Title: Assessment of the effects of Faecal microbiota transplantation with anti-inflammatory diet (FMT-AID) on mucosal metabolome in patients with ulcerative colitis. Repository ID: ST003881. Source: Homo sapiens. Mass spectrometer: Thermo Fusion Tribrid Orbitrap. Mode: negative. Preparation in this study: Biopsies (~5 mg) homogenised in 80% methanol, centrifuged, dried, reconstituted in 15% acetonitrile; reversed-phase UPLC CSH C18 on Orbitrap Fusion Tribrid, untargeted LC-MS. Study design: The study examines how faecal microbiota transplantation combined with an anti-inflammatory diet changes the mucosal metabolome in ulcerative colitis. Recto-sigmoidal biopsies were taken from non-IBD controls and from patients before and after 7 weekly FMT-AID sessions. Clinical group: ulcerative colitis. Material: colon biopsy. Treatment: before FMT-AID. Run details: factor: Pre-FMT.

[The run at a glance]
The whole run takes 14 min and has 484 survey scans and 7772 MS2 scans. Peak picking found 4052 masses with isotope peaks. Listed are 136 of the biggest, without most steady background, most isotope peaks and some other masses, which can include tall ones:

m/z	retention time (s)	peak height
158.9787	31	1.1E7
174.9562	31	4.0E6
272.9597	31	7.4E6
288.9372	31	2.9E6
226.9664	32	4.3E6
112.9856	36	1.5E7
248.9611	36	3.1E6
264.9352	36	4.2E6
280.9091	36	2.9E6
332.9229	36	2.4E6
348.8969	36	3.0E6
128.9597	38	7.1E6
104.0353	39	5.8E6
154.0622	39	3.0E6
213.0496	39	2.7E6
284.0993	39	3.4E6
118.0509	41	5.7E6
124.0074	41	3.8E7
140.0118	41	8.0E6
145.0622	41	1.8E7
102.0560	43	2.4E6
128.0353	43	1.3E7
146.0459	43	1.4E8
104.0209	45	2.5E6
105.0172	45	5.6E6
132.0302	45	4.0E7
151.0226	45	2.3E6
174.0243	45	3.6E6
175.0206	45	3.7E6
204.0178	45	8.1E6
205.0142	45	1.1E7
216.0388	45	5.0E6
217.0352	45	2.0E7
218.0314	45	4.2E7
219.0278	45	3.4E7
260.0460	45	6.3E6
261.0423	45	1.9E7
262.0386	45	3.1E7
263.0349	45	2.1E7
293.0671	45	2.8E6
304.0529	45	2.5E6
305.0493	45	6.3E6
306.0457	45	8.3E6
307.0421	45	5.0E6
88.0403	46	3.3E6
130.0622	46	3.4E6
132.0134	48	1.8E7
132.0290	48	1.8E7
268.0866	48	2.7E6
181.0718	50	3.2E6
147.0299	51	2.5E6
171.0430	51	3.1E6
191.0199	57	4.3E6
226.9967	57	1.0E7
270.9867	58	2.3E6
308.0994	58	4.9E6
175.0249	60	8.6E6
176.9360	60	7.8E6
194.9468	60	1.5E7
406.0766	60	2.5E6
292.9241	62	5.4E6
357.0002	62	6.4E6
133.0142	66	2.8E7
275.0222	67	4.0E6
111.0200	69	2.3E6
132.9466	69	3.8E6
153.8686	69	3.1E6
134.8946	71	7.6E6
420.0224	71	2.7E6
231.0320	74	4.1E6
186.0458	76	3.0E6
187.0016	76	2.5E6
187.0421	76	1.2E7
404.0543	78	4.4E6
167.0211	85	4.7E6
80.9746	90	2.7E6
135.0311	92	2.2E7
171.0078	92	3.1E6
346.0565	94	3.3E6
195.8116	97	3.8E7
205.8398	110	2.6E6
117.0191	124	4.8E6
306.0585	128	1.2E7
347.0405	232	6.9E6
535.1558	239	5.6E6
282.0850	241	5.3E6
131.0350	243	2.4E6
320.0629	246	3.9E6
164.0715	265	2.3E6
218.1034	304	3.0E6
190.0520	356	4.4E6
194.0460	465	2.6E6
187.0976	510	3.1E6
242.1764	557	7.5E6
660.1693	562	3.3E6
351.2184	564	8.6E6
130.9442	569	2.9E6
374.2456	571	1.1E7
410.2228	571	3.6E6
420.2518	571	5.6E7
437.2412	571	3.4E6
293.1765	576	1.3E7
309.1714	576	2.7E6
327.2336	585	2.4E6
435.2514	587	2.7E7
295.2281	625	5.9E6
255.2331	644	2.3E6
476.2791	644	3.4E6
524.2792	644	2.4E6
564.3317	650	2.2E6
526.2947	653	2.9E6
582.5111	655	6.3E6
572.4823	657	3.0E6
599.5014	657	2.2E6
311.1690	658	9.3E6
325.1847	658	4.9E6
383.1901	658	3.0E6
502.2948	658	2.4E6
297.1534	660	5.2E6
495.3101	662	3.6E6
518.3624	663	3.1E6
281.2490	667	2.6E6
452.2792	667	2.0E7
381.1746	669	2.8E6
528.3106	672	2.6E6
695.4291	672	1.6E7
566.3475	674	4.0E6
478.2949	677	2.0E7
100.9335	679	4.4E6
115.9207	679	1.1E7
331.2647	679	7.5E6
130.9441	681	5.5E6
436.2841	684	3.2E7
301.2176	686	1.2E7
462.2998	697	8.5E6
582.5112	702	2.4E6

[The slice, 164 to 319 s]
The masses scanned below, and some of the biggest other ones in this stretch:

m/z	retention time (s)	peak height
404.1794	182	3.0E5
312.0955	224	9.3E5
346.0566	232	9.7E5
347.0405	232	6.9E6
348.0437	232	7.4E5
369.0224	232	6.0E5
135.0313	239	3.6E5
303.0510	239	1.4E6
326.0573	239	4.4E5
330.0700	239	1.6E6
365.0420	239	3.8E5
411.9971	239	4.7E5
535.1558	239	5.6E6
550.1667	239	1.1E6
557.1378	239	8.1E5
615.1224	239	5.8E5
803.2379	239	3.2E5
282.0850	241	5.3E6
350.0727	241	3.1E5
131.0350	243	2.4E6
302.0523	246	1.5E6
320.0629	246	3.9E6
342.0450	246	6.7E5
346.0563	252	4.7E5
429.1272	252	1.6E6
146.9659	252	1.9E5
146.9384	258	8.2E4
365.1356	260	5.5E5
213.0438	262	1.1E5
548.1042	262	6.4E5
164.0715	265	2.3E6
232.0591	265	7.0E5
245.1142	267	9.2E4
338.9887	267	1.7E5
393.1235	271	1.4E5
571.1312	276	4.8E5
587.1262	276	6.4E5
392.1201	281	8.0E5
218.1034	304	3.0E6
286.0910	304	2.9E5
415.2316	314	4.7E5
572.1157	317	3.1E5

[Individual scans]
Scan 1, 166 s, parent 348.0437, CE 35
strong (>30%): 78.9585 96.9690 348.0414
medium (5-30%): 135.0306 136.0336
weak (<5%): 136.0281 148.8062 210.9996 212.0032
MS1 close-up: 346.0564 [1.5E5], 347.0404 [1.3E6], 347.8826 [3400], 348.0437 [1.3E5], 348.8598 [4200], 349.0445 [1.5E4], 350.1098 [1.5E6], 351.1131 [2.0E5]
[M-H]- of C10H13N4O8P, probably Inosine-5'-monophosphate, O=c1nc[nH]c2c1ncn2C1OC(COP(=O)(O)O)C(O)C1O. The selected precursor is its M+1 isotope peak. (p = 0.85)

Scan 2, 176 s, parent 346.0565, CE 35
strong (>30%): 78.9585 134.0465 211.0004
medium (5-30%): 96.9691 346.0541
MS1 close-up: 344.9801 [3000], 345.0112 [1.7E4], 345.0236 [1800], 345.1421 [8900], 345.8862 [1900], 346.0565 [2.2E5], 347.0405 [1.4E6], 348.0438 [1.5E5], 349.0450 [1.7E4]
The ion is C10H13N5O7P-. (p = 1.00).
Peak formulas, by exact mass: 346.0541 precursor | 211.0004 C5H8O7P- | 134.0465 C5H4N5- | 96.9691 H2O4P- | 78.9585 O3P-

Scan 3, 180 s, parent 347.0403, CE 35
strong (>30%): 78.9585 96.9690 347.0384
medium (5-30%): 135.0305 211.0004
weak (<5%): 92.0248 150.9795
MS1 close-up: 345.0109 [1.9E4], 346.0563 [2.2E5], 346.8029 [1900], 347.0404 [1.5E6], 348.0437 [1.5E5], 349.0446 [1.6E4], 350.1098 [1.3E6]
[M-H]- of Inosine-5'-monophosphate (C10H13N4O8P); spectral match. O=c1[nH]cnc2c1ncn2C1OC(COP(=O)(O)O)C(O)C1O Stereochemistry is not determined.
Peak formulas, by exact mass: 347.0384 precursor | 211.0004 C5H8O7P- (piece *C1OC(COP(=O)(O)O)C(O)C1O) | 150.9795 C3H4O5P- | 135.0305 C5H3N4O- (piece *n1cnc2c(=O)[nH]cnc21) | 96.9690 H2O4P- dihydrogen phosphate | 92.0248 C4H2N3- | 78.9585 O3P- metaphosphate

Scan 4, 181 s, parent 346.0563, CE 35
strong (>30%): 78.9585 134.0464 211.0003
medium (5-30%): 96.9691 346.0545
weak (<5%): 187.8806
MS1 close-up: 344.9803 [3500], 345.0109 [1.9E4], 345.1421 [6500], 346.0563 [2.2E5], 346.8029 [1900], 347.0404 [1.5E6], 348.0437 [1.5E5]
The ion is C10H13N5O7P-. (p = 1.00).
Peak formulas, by exact mass: 346.0545 precursor | 211.0003 C5H8O7P- | 134.0464 C5H4N5- | 96.9691 H2O4P- | 78.9585 O3P-

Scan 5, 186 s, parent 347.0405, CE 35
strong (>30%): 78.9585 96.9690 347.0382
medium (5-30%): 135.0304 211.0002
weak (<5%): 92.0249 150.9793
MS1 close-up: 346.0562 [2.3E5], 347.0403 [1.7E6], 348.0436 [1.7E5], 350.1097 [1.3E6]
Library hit: Inosine-5'-monophosphate; C10H13N4O8P; [M-H]-; O=c1[nH]cnc2c1ncn2C1OC(COP(=O)(O)O)C(O)C1O.
Peak formulas, by exact mass: 347.0382 precursor | 211.0002 C5H8O7P- (piece *C1OC(COP(=O)(O)O)C(O)C1O) | 150.9793 C3H4O5P- | 135.0304 C5H3N4O- (piece *n1cnc2c(=O)[nH]cnc21) | 96.9690 H2O4P- dihydrogen phosphate | 92.0249 C4H2N3- | 78.9585 O3P- metaphosphate

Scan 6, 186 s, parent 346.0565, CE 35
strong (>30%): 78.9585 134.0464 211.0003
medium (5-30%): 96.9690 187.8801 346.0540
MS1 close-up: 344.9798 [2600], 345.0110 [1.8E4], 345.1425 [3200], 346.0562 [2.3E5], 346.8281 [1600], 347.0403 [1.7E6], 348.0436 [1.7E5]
The ion is C10H13N5O7P-. (p = 1.00).
Peak formulas, by exact mass: 346.0540 precursor | 211.0003 C5H8O7P- | 134.0464 C5H4N5- | 96.9690 H2O4P- | 78.9585 O3P-

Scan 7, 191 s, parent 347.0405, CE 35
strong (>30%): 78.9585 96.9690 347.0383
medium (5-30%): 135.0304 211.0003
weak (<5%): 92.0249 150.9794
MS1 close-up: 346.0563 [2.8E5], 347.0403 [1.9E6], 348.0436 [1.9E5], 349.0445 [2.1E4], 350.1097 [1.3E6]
Level 2: Inosine-5'-monophosphate | C10H13N4O8P | [M-H]- | c12nc[nH]c(=O)c1ncn2C1OC(COP(=O)(O)O)C(O)C1O.
Peak formulas, by exact mass: 347.0383 precursor | 211.0003 C5H8O7P- (piece *C1OC(COP(=O)(O)O)C(O)C1O) | 150.9794 C3H4O5P- | 135.0304 C5H3N4O- (piece *n1cnc2c(=O)[nH]cnc21) | 96.9690 H2O4P- dihydrogen phosphate | 92.0249 C4H2N3- | 78.9585 O3P- metaphosphate

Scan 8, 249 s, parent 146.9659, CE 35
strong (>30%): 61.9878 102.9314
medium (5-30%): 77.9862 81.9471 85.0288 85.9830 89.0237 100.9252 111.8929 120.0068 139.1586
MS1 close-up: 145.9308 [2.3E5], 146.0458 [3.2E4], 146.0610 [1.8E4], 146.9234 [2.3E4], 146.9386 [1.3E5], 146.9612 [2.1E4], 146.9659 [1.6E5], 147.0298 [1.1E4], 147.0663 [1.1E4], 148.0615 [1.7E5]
No annotation. The spectrum may be mixed.

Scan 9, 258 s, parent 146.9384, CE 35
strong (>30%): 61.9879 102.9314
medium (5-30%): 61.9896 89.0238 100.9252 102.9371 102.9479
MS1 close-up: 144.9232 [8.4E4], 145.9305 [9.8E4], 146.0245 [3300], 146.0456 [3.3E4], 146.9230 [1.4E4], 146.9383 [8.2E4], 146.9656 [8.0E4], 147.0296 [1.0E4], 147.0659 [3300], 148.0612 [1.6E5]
No confident match or formula. The spectrum may be mixed.

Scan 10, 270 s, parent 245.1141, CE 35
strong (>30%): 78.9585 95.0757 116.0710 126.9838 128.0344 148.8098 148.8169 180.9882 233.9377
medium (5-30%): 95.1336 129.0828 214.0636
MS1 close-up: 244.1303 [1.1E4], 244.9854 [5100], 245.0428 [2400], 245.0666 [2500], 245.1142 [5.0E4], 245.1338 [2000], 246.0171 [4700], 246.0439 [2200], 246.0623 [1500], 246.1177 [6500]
The ion is C10H17N2O5-. This scan alone may not settle the call. Much of the strong signal is not assigned to this ion.

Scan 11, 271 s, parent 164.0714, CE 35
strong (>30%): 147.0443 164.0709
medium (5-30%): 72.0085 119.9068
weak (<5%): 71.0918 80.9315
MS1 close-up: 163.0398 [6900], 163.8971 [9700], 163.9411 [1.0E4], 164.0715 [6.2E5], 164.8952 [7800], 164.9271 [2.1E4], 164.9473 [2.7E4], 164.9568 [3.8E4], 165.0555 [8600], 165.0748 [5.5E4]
[M-H]- of C9H11NO2: Phenylalanine, NC(Cc1ccccc1)C(=O)O. (p = 0.99).
Peak formulas, by exact mass: 164.0709 precursor | 147.0443 C9H7O2- | 72.0085 C2H2NO2-
Ranked candidates for C9H11NO2 [M-H]-: Phenylalanine, NC(Cc1ccccc1)C(=O)O, p=0.99 | none of these, p=0.01

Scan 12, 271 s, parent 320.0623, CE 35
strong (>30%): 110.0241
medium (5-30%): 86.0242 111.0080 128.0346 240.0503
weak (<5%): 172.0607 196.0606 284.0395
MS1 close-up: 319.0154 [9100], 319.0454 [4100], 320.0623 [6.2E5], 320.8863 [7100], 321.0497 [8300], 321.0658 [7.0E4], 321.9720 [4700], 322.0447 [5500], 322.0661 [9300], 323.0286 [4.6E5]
Ion C11H14NO10-, likely [M-H]- of C11H15NO10; structure open. (p = 1.00).
Peak formulas, by exact mass: 240.0503 C10H10NO6- | 172.0607 C7H10NO4- | 128.0346 C5H6NO3- | 111.0080 C5H3O3- | 110.0241 C5H4NO2- | 86.0242 C3H4NO2-
Ranked candidates for C11H15NO10 [M-H]-: O=C(O)CCC(NC(=O)CC(O)(CC(=O)O)C(=O)O)C(=O)O, p=0.47 | O=C(O)CCC(NC(=O)C(O)(CC(=O)O)CC(=O)O)C(=O)O, p=0.30 | none of these, p=0.23

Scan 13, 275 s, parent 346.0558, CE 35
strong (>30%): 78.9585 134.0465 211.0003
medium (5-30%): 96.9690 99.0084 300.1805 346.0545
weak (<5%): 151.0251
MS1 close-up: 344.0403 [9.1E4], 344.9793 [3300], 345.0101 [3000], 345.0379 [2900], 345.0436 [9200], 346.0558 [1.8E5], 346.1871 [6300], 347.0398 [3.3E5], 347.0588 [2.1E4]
The ion is C10H13N5O7P-. (p = 1.00).
Peak formulas, by exact mass: 346.0545 precursor | 211.0003 C5H8O7P- | 134.0465 C5H4N5- | 99.0084 C4H3O3- | 96.9690 H2O4P- | 78.9585 O3P-

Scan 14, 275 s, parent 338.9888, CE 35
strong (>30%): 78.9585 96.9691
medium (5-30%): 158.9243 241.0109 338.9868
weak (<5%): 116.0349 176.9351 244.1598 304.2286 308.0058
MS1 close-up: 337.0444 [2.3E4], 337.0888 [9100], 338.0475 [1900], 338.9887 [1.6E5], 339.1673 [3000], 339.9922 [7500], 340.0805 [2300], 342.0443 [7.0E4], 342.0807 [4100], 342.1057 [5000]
Ion C6H13O12P2-, likely [M-H]- of C6H14O12P2; structure open. (p = 0.98). Likely class: Organooxygen compounds.
Peak formulas, by exact mass: 338.9868 precursor | 241.0109 C6H10O8P- | 96.9691 H2O4P- | 78.9585 O3P-

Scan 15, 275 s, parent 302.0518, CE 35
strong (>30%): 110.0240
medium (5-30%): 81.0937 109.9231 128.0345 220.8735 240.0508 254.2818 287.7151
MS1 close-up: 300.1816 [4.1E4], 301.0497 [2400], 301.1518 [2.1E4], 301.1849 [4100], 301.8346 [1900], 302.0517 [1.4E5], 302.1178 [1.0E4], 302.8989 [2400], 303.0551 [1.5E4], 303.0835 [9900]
Elutes with scan 12, and the two masses fit one molecule, C11H15NO10, as [M-H]- there and [M-H-H2O]- here. So this ion is probably C11H12NO9-.
Peak formulas, by exact mass: 240.0508 C10H10NO6- | 128.0345 C5H6NO3- | 110.0240 C5H4NO2-
Ranked candidates for C11H13NO9 [M-H]-: O=C(O)CCC(C(=O)O)N1C(=O)CC(O)(CC(=O)O)C1=O, p=0.12 | O=C(O)C=C(CC(=O)NC(CCC(=O)O)C(=O)O)C(=O)O (in silico), p=0.11 | none of these, p=0.77

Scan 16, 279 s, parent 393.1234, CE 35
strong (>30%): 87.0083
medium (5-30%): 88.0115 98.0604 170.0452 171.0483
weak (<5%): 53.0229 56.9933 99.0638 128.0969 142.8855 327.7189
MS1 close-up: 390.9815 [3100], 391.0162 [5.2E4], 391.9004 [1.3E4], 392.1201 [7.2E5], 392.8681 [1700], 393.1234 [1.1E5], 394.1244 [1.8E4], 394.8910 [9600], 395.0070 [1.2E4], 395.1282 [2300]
Ion C15H22NO11-, likely [M-H]- of C15H23NO11; structure open. The selected precursor is its M+1 isotope peak. (p = 0.85)

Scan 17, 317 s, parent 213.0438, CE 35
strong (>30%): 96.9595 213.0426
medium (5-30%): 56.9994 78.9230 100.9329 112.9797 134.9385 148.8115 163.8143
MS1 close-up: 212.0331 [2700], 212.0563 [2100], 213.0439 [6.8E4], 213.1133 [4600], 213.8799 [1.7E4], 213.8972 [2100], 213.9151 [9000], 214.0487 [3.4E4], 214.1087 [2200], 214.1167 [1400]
Unassigned.

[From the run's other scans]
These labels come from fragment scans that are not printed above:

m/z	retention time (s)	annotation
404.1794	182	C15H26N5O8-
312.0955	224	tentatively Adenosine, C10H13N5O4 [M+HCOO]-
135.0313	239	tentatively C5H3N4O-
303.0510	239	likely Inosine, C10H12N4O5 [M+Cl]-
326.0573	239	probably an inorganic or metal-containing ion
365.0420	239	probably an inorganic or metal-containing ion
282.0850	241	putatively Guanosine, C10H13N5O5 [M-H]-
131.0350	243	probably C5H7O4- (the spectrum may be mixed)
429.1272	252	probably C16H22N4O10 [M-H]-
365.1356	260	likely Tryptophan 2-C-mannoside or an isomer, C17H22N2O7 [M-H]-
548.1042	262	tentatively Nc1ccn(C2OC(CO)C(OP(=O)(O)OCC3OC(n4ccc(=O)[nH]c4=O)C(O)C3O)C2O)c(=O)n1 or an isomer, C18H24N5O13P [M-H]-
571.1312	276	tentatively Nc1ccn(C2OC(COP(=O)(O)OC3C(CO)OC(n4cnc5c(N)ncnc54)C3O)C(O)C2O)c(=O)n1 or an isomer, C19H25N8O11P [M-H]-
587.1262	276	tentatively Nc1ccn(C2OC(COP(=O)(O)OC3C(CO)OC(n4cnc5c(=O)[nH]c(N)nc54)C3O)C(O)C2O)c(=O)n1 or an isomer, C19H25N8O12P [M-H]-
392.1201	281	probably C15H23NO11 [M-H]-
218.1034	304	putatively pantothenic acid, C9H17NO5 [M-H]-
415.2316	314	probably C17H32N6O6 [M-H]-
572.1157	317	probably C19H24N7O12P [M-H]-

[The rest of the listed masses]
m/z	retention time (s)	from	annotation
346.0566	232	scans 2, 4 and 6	C10H13N5O7P-
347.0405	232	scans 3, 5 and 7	putatively Inosine-5'-monophosphate, C10H13N4O8P [M-H]-
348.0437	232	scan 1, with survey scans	probably an isotope peak of 347.0405
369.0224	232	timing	probably [M+Na-2H]- of the molecule that gives 347.0405 (putatively Inosine-5'-monophosphate)
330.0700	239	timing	probably [M+NO3]- of the molecule that gives 303.0510 (likely Inosine)
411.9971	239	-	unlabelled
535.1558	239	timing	probably [2M-H]- of the molecule that gives 303.0510 (likely Inosine)
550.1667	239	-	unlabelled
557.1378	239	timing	probably [2M+Na-2H]- of the molecule that gives 303.0510 (likely Inosine)
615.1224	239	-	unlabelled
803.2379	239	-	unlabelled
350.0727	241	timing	probably [M-H+HCOONa]- of the molecule that gives 282.0850 (putatively Guanosine)
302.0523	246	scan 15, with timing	probably [M-H-H2O]- of the molecule that gives 320.0629 (C11H15NO10)
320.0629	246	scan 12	probably C11H15NO10 [M-H]-
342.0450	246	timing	probably [M+Na-2H]- of the molecule that gives 320.0629 (C11H15NO10)
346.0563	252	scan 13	C10H13N5O7P-
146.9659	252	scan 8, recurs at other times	unlabelled (perhaps background, or a peak's tail)
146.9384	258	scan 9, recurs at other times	unlabelled (perhaps background, or a peak's tail)
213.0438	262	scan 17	unlabelled
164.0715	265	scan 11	Phenylalanine, C9H11NO2 [M-H]-
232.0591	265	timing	probably [M-H+HCOONa]- of the molecule that gives 164.0715 (Phenylalanine)
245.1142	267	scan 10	probably C10H17N2O5- (the spectrum may be mixed)
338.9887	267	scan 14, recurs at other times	probably C6H14O12P2 [M-H]- (perhaps background, or a peak's tail)
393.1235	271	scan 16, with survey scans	probably an isotope peak of 392.1201
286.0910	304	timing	probably [M-H+HCOONa]- of the molecule that gives 218.1034 (putatively pantothenic acid)

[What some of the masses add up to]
- At 232 s, 2 masses probably come from one molecule, putatively Inosine-5'-monophosphate (C10H13N4O8P): 347.0405 [M-H]- and 369.0224 [M+Na-2H]-.
- At 239 s, 4 masses probably come from one molecule, likely Inosine (C10H12N4O5): 303.0510 [M+Cl]-, 330.0700 [M+NO3]-, 535.1558 [2M-H]- and 557.1378 [2M+Na-2H]-.
- At 241 s, 2 masses probably come from one molecule, putatively Guanosine (C10H13N5O5): 282.0850 [M-H]- and 350.0727 [M-H+HCOONa]-.
- At 246 s, 3 masses probably come from one molecule, C11H15NO10: 320.0629 [M-H]-, 342.0450 [M+Na-2H]- and 302.0523 [M-H-H2O]-.
- At 265 s, 2 masses probably come from one molecule, Phenylalanine (C9H11NO2): 164.0715 [M-H]- and 232.0591 [M-H+HCOONa]-.
- At 304 s, 2 masses probably come from one molecule, putatively pantothenic acid (C9H17NO5): 218.1034 [M-H]- and 286.0910 [M-H+HCOONa]-.